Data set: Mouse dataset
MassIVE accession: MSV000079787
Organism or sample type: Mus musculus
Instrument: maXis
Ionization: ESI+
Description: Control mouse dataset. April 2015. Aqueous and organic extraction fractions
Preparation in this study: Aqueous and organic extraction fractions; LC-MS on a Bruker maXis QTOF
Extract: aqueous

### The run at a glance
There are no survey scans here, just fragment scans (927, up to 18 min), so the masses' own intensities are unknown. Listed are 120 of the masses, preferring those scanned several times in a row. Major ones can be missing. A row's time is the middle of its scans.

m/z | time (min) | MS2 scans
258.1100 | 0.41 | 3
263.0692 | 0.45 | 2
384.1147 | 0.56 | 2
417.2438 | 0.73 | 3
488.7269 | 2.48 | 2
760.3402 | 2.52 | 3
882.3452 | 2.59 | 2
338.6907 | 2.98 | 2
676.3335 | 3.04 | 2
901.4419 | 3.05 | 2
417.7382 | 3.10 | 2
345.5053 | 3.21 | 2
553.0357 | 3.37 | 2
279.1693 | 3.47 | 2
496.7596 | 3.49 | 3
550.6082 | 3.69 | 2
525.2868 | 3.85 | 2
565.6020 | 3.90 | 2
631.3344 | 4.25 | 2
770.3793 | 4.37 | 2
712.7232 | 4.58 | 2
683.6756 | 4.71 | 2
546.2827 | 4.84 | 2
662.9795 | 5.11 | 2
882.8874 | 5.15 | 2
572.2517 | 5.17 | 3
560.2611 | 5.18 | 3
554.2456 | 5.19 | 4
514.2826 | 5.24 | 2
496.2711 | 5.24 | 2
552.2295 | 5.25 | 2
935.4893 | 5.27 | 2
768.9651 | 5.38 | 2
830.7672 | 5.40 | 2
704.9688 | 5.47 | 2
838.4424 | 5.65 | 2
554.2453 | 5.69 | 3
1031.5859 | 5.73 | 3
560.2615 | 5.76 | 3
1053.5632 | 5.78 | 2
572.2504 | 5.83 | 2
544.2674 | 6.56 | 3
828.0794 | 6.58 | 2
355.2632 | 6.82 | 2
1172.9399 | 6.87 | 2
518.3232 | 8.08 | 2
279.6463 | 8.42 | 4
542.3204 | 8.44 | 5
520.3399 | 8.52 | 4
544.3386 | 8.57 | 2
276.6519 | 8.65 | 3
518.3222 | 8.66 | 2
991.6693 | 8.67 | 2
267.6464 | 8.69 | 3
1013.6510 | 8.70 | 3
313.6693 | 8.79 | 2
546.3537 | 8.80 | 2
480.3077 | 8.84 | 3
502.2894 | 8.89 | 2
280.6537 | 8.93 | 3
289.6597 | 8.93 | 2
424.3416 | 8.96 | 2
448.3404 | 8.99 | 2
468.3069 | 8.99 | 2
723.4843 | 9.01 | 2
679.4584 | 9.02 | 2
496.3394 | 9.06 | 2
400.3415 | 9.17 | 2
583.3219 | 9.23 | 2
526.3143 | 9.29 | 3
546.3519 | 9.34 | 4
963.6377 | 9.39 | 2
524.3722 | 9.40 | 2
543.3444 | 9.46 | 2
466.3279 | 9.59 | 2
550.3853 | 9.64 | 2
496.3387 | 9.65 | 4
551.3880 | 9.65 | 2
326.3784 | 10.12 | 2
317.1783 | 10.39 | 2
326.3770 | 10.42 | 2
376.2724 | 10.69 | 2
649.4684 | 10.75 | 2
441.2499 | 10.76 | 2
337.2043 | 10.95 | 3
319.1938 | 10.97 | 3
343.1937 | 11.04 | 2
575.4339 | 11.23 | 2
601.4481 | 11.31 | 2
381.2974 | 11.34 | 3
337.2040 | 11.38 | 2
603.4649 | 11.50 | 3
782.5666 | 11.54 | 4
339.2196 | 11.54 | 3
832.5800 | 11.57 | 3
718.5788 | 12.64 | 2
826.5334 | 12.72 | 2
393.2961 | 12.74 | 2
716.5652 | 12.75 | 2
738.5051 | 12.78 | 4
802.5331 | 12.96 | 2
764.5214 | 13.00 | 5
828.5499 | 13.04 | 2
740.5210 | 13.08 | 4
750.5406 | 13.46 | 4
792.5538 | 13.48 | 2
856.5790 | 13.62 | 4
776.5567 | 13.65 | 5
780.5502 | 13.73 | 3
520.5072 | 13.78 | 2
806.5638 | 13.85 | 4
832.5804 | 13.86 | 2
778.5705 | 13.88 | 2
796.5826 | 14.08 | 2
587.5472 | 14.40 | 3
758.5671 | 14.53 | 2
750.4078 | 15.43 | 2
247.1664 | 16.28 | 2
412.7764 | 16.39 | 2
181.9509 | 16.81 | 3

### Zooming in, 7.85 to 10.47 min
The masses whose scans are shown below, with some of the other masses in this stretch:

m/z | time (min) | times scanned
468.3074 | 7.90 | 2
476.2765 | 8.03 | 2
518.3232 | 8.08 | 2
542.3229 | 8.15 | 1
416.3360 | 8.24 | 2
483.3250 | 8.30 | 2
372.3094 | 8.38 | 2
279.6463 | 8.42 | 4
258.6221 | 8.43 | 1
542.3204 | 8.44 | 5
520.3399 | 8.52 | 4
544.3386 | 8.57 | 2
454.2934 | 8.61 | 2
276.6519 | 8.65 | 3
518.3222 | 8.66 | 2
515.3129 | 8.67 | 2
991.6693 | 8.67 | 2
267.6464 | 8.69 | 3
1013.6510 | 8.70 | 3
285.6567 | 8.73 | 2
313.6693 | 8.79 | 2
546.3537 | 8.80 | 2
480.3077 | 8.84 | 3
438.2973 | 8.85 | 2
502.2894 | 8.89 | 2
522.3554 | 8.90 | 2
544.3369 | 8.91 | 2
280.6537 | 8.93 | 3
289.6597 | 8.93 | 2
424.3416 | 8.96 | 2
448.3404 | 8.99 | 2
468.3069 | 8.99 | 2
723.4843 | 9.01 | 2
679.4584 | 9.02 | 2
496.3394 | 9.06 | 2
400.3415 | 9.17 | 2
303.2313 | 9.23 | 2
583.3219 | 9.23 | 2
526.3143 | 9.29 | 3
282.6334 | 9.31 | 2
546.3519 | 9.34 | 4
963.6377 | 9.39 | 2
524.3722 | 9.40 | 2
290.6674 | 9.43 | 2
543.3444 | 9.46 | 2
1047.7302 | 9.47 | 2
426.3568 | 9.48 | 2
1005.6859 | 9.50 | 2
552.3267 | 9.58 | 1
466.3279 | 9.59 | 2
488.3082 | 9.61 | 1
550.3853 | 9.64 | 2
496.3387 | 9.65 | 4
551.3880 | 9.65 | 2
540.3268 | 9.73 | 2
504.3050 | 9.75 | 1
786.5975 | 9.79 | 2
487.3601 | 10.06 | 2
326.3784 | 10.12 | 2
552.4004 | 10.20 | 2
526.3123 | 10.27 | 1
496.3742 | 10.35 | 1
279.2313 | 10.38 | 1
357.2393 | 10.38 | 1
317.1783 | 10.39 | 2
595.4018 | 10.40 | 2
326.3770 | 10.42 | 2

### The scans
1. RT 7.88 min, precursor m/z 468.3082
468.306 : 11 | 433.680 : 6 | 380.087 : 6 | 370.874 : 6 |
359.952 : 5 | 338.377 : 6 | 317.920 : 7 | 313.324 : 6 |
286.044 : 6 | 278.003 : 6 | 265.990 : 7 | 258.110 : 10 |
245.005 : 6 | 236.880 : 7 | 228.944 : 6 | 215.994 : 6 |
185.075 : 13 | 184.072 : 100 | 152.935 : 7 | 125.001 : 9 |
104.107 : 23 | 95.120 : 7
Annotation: lysophosphatidylcholine; LPC 14:0; C22H46NO7P; [M+H]+.

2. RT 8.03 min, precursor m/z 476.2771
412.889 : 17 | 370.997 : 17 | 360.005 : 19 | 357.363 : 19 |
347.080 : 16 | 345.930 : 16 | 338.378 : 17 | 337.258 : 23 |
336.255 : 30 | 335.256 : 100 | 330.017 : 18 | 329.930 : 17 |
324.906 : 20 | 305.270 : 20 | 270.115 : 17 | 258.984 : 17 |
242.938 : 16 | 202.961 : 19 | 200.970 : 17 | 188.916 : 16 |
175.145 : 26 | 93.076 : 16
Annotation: Assigned product ions: 336.255 C20H34NO3+, 335.256 C21H35O3+. Level 3: LPE 18:3 | C23H42NO7P | [M+H]+. The chain is known only by its carbons and double bonds.

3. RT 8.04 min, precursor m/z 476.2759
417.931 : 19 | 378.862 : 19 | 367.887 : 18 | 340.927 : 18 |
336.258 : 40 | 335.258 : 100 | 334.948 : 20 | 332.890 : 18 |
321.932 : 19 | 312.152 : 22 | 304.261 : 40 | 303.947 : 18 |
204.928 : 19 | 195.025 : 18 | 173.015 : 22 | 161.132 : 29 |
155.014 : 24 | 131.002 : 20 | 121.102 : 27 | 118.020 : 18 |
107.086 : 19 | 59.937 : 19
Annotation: Assigned product ions: 335.258 C21H35O3+, 304.261 C20H34NO+. [M+H]+ of LPE 18:3, C23H42NO7P (rule-based lipid annotation).

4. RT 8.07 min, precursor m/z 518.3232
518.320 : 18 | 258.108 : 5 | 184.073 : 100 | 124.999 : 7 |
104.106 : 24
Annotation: Fragment formulas: 258.108 C8H21NO6P+, 184.073 C5H15NO4P+, 124.999 C2H6O4P+, 104.106 C5H14NO+. Lipid: LPC 18:3 (C26H48NO7P, [M+H]+).

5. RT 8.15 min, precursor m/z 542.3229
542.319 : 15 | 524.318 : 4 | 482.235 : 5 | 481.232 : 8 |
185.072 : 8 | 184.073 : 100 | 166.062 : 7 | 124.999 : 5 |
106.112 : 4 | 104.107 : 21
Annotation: Peaks explained: 184.073 C5H15NO4P+, 166.062 C5H13NO3P+, 104.107 C5H14NO+. Level 3: LPC 20:5 | C28H48NO7P | [M+H]+.

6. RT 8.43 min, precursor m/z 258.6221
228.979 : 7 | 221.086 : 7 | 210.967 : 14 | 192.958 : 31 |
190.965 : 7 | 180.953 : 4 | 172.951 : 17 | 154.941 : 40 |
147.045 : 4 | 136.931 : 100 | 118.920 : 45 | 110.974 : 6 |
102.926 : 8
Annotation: Reads as inorganic or metal-containing ion. Confidence 0.80.

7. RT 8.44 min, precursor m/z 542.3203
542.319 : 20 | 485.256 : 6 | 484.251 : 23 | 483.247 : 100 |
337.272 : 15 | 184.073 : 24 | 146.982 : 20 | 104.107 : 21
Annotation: Assigned product ions: 483.247 C23H41NaO7P+, 104.107 C5H14NO+. Ion C26H50NNaO7P+, likely [M+Na]+ of C26H50NO7P; structure open. Confidence 0.98. Likely class: Glycerophospholipids.

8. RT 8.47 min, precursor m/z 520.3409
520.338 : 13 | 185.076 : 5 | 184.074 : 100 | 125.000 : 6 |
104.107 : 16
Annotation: Comes out with scan 7, and the two masses fit one molecule, C26H50NO7P, as [M+Na]+ there and [M+H]+ here. LPC 18:2, C26H50NO7P, [M+H]+; lysophosphatidylcholine by its class-specific fragments.

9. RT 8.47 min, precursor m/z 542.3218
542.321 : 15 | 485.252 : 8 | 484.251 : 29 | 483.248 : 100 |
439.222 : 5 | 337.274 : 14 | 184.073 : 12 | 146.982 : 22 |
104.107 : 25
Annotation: Elutes with scan 8, and together they fit one molecule, C26H50NO7P, as [M+H]+ there and [M+Na]+ here. The ion is then C26H50NNaO7P+.

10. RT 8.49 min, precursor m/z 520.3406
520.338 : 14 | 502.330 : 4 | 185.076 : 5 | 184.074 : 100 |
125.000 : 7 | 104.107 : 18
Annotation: Appears at about the same time as scan 7, and together they fit one molecule, C26H50NO7P, as [M+Na]+ there and [M+H]+ here. Fragments are those of a lysophosphatidylcholine. Mass fits LPC 18:2, C26H50NO7P, as [M+H]+.

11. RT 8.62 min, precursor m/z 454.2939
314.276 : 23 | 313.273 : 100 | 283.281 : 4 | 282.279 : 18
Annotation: Level 3: LPE 16:0 | C21H44NO7P | [M+H]+.

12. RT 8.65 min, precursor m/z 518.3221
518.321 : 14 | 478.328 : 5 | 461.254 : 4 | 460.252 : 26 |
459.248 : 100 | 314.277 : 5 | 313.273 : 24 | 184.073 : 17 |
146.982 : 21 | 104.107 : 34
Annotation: Fragments: 459.248 C21H41NaO7P+, 104.107 C5H14NO+. [M+Na]+ of LPC 16:0, C24H50NO7P. Confidence 0.96.

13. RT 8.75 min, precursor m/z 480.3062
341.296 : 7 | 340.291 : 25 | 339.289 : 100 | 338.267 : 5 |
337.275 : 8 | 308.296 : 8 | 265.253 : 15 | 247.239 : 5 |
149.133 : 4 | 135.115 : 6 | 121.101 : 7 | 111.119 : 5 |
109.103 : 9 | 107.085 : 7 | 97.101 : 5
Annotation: Peaks explained: 339.289 C21H39O3+, 337.275 C21H37O3+, 308.296 C20H38NO+, 265.253 C18H33O+. lysophosphatidylethanolamine; LPE 18:1; C23H46NO7P; [M+H]+.

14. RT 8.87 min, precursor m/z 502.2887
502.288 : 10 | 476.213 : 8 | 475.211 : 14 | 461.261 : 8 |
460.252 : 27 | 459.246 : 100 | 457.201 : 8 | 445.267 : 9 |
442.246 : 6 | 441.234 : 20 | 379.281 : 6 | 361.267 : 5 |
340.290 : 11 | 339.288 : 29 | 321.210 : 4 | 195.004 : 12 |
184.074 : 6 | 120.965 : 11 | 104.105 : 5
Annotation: Comes out with scan 13, and the two masses fit one molecule, C23H46NO7P, as [M+H]+ there and [M+Na]+ here. So this ion is probably C23H46NNaO7P+.

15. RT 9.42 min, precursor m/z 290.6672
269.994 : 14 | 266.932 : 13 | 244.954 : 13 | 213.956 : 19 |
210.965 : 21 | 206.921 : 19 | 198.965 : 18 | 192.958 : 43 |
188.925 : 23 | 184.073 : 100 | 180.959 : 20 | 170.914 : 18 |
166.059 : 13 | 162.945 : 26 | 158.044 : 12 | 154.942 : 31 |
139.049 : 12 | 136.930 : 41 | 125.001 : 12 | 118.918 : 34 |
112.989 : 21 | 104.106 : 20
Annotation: Not annotated.

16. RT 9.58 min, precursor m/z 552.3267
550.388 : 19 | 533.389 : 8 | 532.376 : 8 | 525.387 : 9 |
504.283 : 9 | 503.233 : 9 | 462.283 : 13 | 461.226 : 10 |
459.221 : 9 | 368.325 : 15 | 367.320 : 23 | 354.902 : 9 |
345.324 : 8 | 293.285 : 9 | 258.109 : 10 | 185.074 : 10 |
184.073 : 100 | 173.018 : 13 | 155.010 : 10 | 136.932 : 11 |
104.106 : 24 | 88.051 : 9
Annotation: Tentative composition C26H51NO9P+. A better scan would help confirm this. Confidence 0.77.

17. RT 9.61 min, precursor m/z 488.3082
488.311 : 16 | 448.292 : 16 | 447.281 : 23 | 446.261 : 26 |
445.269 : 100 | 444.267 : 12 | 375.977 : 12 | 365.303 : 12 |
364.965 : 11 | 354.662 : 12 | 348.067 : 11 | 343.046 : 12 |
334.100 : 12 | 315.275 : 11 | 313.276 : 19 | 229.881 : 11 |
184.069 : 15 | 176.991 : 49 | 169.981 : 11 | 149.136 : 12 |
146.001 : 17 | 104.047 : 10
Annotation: Mass differences fit C3H6 to 446.261. Tentatively the lipid LPE O-18:1 (C23H48NO6P, [M+Na]+). Confidence 0.53.

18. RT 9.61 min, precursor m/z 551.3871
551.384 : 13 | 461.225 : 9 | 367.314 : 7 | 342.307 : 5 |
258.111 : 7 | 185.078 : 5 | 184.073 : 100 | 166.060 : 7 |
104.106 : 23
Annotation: Likely the lipid LPC 20:1 (C28H56NO7P, [M+H]+). What was isolated is the M+1 isotope of that ion. Confidence 0.88.

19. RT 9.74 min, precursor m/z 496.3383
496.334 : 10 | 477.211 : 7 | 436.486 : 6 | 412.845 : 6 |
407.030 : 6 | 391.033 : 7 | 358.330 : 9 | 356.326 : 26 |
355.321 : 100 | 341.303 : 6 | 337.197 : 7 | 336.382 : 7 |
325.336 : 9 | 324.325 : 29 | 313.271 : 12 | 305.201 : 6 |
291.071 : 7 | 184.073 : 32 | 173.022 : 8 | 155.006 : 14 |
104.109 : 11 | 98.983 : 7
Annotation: Mass differences fit C2H8NO4P to 355.321. Tentative composition C24H51NO7P+. Confidence 0.77. Likely class: Glycerophospholipids.

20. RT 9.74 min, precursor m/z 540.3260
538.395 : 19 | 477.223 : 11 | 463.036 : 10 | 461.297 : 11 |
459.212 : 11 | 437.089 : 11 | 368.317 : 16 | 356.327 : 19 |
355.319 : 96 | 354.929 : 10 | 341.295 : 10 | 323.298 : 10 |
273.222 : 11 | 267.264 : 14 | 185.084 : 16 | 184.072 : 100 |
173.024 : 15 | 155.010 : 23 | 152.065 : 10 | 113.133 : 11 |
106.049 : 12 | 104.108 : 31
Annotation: Tentatively the lipid LPS 19:0 (C25H50NO9P, [M+H]+). A better scan would help confirm this. Confidence 0.62.

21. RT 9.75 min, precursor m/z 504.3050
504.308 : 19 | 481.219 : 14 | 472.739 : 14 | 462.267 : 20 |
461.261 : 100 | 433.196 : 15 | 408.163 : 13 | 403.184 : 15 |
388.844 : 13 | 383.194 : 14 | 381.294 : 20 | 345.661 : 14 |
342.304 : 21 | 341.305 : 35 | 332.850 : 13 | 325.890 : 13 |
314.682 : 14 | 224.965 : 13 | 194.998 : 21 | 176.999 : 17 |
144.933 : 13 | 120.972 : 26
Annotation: Tentatively the lipid LPE 18:0 (C23H48NO7P, [M+Na]+).

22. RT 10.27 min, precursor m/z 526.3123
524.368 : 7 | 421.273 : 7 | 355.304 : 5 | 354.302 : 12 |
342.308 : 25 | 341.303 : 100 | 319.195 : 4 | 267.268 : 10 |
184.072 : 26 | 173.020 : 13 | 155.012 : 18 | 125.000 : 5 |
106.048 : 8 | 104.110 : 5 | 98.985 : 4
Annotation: Peaks explained: 354.302 C21H40NO3+, 341.303 C21H41O3+, 184.072 C5H15NO4P+, 173.020 C3H10O6P+. Tentatively the lipid LPS 18:0 (C24H48NO9P, [M+H]+). Confidence 0.55.

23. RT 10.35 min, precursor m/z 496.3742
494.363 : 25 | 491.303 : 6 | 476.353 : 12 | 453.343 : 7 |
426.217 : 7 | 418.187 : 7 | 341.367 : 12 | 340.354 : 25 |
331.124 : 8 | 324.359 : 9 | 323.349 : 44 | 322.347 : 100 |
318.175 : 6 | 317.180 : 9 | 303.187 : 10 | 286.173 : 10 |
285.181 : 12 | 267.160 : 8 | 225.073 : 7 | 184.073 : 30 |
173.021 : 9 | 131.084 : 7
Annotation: Assigned product ions: 322.347 C22H44N+, 184.073 C5H15NO4P+. Tentative composition C25H55NO6P+. Confidence 0.52.

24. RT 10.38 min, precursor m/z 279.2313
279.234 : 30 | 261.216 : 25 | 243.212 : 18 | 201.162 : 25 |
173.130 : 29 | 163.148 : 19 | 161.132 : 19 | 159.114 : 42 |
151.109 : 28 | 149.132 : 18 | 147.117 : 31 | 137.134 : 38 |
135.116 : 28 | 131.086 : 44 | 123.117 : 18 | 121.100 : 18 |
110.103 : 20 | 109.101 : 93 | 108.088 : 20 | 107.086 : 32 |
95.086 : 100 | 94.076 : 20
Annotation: Fragment formulas: 131.086 C10H11+, 109.101 C8H13+, 95.086 C7H11+. Composition C18H31O2+; not identified further. Confidence 1.00.

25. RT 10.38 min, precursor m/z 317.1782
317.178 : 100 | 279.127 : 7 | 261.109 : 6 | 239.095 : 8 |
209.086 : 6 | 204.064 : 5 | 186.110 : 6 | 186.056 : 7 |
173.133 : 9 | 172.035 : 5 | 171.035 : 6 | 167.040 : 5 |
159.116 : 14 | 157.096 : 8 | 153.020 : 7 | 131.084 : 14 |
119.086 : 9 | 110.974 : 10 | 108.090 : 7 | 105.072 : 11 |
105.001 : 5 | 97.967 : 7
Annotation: Fragments with one fitting formula: 173.133 C13H17+, 159.116 C12H15+, 119.086 C9H11+.

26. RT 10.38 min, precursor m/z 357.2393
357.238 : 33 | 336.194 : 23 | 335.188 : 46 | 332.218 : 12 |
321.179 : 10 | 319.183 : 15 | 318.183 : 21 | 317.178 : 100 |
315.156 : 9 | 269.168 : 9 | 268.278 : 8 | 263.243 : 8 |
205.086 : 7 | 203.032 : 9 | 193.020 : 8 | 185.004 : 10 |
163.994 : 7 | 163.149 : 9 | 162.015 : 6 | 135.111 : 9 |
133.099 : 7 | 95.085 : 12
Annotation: Fragments with one fitting formula: 163.149 C12H19+, 135.111 C5H15N2O2+.

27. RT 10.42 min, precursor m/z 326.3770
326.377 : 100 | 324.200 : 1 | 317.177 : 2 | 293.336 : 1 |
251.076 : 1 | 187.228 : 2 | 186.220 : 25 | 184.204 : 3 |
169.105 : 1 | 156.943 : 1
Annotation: [M]+ of C22H48N; a weak lead is Didecyl-dimethylammonium, CCCCCCCCCC[N+](C)(C)CCCCCCCCCC or something close to it. Confidence 0.58. Likely class: Organonitrogen compounds.

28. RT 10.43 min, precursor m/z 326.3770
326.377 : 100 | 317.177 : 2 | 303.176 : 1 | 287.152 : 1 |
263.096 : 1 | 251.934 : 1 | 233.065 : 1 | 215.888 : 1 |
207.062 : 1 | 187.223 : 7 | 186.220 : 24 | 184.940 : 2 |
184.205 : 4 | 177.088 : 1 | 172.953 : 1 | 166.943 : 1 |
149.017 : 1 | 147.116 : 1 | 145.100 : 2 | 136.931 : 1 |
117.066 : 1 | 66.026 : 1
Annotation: [M]+ of C22H48N; a weak lead is Didecyl-dimethylammonium, CCCCCCCCCC[N+](C)(C)CCCCCCCCCC or something close to it. Confidence 0.58. Likely class: Organonitrogen compounds.

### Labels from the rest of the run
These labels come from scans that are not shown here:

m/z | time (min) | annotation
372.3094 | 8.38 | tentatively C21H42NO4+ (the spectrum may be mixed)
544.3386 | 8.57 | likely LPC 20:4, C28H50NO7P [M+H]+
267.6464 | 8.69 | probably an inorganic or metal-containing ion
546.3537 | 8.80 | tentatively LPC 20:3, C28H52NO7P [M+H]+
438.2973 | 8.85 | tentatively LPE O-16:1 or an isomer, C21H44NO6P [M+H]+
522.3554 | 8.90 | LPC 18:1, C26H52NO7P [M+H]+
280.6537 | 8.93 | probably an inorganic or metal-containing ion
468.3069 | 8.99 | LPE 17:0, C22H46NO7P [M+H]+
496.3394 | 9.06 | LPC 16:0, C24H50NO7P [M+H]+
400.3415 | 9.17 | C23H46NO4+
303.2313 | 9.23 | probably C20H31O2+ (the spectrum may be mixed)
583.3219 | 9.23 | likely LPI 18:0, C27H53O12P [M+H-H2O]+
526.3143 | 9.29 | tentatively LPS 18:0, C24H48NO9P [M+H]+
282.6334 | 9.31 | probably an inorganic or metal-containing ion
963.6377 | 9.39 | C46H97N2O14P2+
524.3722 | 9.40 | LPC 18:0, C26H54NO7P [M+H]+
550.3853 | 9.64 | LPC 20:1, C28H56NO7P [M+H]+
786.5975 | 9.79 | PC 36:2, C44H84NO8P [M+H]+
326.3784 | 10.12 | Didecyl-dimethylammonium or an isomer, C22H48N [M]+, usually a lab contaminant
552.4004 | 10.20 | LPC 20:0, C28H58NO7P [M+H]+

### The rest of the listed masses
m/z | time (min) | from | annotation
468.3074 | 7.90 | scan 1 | LPC 14:0, C22H46NO7P [M+H]+
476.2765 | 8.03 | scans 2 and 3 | LPE 18:3, C23H42NO7P [M+H]+
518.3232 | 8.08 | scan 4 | LPC 18:3, C26H48NO7P [M+H]+
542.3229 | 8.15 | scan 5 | LPC 20:5, C28H48NO7P [M+H]+
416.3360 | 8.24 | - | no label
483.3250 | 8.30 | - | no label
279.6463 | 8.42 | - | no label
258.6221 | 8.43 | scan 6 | probably an inorganic or metal-containing ion
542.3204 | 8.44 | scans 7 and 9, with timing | probably [M+Na]+ of the molecule that gives 520.3399 (LPC 18:2)
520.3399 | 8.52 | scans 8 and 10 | LPC 18:2, C26H50NO7P [M+H]+
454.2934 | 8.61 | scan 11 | LPE 16:0, C21H44NO7P [M+H]+
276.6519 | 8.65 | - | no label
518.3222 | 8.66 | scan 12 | LPC 16:0, C24H50NO7P [M+Na]+
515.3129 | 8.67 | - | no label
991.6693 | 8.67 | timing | probably [2M+H]+ of the molecule that gives 518.3222 (LPC 16:0)
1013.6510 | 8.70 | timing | probably [2M+Na]+ of the molecule that gives 518.3222 (LPC 16:0)
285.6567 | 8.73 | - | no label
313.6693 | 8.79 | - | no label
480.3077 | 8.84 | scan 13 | LPE 18:1, C23H46NO7P [M+H]+
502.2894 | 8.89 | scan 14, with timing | probably [M+Na]+ of the molecule that gives 480.3077 (LPE 18:1)
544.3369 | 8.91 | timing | probably [M+Na]+ of the molecule that gives 522.3554 (LPC 18:1)
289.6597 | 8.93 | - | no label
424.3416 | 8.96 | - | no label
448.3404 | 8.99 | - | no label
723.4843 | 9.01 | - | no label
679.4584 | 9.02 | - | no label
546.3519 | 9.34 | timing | probably [M+Na]+ of the molecule that gives 524.3722 (LPC 18:0)
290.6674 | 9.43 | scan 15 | no label
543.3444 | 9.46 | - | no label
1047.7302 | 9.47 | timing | probably [2M+H]+ of the molecule that gives 524.3722 (LPC 18:0)
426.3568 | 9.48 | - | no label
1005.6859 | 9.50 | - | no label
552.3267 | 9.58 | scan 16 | tentatively C26H51NO9P+
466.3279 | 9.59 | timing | probably [M+H]+ of the molecule that gives 488.3082 (tentatively LPE O-18:1)
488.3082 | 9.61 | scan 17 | tentatively LPE O-18:1, C23H48NO6P [M+Na]+
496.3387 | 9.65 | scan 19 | tentatively C24H51NO7P+
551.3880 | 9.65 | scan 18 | perhaps an isotope peak of C28H57NO7P+
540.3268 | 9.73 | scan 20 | tentatively LPS 19:0, C25H50NO9P [M+H]+
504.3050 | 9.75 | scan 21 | tentatively LPE 18:0, C23H48NO7P [M+Na]+
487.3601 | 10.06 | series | probably an ethoxylated polymer, one of a series 44.026 Da apart in neutral mass
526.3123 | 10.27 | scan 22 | tentatively LPS 18:0, C24H48NO9P [M+H]+
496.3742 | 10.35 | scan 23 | tentatively C25H55NO6P+
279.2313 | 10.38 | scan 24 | C18H31O2+
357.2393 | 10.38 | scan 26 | no label
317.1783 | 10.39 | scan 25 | no label
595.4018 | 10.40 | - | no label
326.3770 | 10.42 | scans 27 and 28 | tentatively Didecyl-dimethylammonium or an isomer, C22H48N [M]+, usually a lab contaminant

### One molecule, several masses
- At 8.52 min, 2 masses probably come from one molecule, LPC 18:2 (C26H50NO7P): 520.3399 [M+H]+ and 542.3204 [M+Na]+.
- At 8.66 min, 3 masses probably come from one molecule, LPC 16:0 (C24H50NO7P): 518.3222 [M+Na]+, 991.6693 [2M+H]+ and 1013.6510 [2M+Na]+.
- At 8.84 min, 2 masses probably come from one molecule, LPE 18:1 (C23H46NO7P): 480.3077 [M+H]+ and 502.2894 [M+Na]+.
- At 8.90 min, 2 masses probably come from one molecule, LPC 18:1 (C26H52NO7P): 522.3554 [M+H]+ and 544.3369 [M+Na]+.
- At 9.40 min, 3 masses probably come from one molecule, LPC 18:0 (C26H54NO7P): 524.3722 [M+H]+, 546.3519 [M+Na]+ and 1047.7302 [2M+H]+.
- At 9.61 min, 2 masses probably come from one molecule, tentatively LPE O-18:1 (C23H48NO6P): 488.3082 [M+Na]+ and 466.3279 [M+H]+.